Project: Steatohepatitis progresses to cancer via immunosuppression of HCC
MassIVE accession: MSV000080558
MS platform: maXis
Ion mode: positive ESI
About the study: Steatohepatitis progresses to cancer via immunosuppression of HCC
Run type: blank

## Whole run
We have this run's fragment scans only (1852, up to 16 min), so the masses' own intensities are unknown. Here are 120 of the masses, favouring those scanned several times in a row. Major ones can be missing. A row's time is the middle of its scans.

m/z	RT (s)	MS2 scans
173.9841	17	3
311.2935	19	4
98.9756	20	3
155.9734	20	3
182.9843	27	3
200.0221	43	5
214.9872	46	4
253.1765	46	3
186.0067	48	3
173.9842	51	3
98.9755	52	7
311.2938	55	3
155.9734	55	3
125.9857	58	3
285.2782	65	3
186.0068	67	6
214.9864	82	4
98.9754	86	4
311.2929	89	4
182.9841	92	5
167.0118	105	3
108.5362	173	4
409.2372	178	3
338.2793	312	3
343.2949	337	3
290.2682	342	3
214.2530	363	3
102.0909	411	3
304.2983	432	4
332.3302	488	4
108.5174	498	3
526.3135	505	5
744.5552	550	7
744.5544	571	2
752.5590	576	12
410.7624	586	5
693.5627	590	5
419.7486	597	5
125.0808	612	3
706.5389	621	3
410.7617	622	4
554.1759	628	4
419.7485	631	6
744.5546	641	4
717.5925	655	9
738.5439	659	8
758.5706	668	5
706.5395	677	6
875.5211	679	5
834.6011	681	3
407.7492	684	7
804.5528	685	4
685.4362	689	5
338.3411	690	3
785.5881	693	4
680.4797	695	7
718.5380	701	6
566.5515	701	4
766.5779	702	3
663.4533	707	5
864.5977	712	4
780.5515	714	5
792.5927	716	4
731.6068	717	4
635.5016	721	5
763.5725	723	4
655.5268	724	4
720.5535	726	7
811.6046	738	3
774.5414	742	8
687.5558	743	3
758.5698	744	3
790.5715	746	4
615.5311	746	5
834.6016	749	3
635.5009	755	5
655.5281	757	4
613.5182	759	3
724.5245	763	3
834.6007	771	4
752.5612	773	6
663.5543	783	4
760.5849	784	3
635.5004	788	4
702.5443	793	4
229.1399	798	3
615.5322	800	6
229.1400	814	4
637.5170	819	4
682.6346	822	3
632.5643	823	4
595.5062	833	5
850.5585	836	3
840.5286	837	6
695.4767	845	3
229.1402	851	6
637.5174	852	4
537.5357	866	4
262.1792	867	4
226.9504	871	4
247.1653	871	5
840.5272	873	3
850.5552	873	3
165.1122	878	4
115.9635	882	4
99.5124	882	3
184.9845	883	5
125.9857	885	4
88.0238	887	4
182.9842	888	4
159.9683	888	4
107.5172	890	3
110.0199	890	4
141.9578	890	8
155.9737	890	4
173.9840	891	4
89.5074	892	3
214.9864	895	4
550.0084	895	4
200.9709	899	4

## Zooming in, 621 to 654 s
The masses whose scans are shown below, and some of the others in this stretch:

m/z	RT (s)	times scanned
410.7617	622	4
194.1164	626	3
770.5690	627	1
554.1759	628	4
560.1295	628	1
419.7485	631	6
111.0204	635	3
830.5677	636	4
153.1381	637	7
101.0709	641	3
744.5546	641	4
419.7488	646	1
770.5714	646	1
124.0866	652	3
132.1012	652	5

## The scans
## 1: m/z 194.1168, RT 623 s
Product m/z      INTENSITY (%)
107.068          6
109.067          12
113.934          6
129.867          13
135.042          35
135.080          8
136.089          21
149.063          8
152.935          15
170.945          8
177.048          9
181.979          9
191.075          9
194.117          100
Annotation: Ion formula C11H16NO2+; adduct and structure open. This scan alone may not settle the call.

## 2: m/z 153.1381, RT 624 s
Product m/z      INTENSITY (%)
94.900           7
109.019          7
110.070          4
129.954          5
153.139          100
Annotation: Ion formula probably C9H17N2+. This scan alone may not settle the call.

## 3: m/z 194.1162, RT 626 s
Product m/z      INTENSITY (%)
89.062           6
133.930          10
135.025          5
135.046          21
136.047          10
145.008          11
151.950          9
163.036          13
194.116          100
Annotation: Ion formula C11H16NO2+; adduct and structure open. This scan alone may not settle the call.

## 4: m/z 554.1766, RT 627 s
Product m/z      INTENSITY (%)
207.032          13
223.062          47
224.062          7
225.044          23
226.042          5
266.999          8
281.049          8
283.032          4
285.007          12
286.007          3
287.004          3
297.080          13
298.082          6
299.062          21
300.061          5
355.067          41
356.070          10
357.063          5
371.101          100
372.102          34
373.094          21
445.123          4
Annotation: Likely siloxane background ion.

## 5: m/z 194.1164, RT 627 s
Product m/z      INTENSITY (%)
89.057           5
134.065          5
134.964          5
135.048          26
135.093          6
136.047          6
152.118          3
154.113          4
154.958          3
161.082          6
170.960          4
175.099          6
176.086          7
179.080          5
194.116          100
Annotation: Ion formula C11H16NO2+; adduct and structure open. This scan alone may not settle the call.

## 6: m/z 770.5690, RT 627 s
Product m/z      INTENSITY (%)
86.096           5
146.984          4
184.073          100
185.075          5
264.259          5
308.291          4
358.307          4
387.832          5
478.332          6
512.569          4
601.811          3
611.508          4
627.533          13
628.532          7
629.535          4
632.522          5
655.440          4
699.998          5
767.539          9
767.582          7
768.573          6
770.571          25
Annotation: Likely formula C43H80NO8P ([M+H]+, ion C43H81NO8P+). Class: Glycerophospholipids.
Peak assignments: 86.096 C5H12N+; 146.984 C4H4O4P+; 184.073 C5H15NO4P+; 478.332 C24H49NO6P+; 627.533 C41H71O4+; 628.532 C40H70NO4+; 655.440 C36H64O8P+; 770.571 C43H81NO8P+ precursor

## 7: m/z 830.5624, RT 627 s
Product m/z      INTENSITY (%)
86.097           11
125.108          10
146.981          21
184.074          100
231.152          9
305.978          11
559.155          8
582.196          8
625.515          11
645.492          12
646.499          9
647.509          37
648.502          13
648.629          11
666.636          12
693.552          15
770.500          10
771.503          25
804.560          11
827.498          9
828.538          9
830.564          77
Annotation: Ion formula probably C46H82NNaO8P+. This scan alone may not settle the call.
Peak assignments: 86.097 C5H12N+; 146.981 C2H5NaO4P+; 830.564 C46H82NNaO8P+ precursor

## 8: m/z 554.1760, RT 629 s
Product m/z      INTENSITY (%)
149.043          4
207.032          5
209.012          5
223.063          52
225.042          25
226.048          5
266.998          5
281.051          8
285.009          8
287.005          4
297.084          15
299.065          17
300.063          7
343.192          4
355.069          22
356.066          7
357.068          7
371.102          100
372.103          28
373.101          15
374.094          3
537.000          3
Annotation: Likely siloxane background ion.

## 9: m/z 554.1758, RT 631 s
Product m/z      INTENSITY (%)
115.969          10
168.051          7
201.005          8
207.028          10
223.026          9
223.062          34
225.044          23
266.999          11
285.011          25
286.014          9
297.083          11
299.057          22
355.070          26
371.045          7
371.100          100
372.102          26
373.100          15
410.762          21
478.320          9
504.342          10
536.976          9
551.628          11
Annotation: Likely siloxane background ion. This scan alone may not settle the call.

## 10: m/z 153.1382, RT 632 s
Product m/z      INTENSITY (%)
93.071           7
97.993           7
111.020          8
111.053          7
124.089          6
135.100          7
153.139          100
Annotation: Ion formula probably C9H17N2+. This scan alone may not settle the call.

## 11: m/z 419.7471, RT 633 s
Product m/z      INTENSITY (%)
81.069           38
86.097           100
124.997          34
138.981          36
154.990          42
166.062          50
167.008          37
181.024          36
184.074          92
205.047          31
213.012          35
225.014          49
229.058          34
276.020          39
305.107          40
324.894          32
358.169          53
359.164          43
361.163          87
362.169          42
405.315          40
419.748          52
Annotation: Not annotated.

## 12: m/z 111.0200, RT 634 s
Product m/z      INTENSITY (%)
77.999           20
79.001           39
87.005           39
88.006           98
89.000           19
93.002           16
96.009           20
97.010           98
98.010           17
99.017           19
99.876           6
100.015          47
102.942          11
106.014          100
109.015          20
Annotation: Unassigned.

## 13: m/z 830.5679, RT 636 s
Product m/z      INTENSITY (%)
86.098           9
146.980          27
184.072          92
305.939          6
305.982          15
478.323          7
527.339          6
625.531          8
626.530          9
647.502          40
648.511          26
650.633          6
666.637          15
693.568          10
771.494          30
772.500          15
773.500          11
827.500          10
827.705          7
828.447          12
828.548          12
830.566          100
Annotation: Ion formula probably C46H82NNaO8P+.
Peak assignments: 86.098 C5H12N+; 771.494 C43H73NaO8P+; 773.500 C43H75NaO8P+; 830.566 C46H82NNaO8P+ precursor

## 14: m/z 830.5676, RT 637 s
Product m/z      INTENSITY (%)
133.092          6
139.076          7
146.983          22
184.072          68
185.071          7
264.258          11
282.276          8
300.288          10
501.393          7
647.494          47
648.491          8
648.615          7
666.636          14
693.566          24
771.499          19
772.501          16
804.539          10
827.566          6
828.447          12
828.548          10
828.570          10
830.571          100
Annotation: Ion formula C46H82NNaO8P+; adduct and structure open. This scan alone may not settle the call.
Peak assignments: 139.076 C8H11O2+; 300.288 C18H38NO2+; 771.499 C43H73NaO8P+; 830.571 C46H82NNaO8P+ precursor

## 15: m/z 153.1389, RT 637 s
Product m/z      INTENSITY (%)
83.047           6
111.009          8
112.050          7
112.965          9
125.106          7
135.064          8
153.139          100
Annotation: Ion formula C9H17N2+; adduct and structure open. This scan alone may not settle the call.

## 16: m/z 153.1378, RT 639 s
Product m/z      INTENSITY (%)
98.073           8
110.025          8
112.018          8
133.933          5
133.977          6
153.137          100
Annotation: Ion formula C9H17N2+; adduct and structure open. This scan alone may not settle the call.

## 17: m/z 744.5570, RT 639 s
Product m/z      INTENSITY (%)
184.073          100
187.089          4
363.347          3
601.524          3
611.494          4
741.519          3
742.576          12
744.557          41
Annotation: Ion formula probably C41H79NO8P+.
Peak assignments: 184.073 C5H15NO4P+; 744.557 C41H79NO8P+ precursor

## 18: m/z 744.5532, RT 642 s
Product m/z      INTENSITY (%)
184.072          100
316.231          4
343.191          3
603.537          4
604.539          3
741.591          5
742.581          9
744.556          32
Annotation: Ion formula probably C41H79NO8P+.
Peak assignments: 184.072 C5H15NO4P+; 744.556 C41H79NO8P+ precursor

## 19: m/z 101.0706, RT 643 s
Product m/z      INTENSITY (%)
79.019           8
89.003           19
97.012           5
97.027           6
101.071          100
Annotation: Ion formula probably C4H9N2O+. This scan alone may not settle the call.

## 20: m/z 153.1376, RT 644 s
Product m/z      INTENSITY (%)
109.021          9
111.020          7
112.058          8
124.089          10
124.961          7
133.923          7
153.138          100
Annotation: Ion formula C9H17N2+; adduct and structure open. This scan alone may not settle the call.

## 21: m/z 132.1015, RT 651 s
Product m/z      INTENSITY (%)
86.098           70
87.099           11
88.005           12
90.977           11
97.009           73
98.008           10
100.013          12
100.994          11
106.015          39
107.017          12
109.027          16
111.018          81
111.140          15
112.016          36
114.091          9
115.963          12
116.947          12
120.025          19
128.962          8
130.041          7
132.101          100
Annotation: Ion formula C6H14NO2+; adduct and structure open. Much of the strong signal is not assigned to this ion.

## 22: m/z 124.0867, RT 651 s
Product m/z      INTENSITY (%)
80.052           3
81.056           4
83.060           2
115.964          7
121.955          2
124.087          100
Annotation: Ion formula probably C6H10N3+.

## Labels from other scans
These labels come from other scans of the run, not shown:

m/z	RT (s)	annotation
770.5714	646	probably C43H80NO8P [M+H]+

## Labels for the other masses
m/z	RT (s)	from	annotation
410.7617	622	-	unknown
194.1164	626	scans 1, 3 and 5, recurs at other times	probably C11H16NO2+ (perhaps background, or a peak's tail)
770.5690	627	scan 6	probably C43H80NO8P [M+H]+
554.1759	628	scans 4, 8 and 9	probably a siloxane background ion
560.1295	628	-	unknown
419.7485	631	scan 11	unknown
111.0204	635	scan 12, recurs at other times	unknown (perhaps background, or a peak's tail)
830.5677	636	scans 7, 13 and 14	tentatively C46H82NNaO8P+
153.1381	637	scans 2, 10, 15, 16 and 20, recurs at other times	tentatively C9H17N2+ (perhaps background, or a peak's tail)
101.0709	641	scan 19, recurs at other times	tentatively C4H9N2O+ (perhaps background, or a peak's tail)
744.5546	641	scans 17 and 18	tentatively C41H79NO8P+
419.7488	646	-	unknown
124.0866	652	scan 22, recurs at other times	tentatively C6H10N3+ (perhaps background, or a peak's tail)
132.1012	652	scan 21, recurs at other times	probably C6H14NO2+ (the spectrum may be mixed) (perhaps background, or a peak's tail)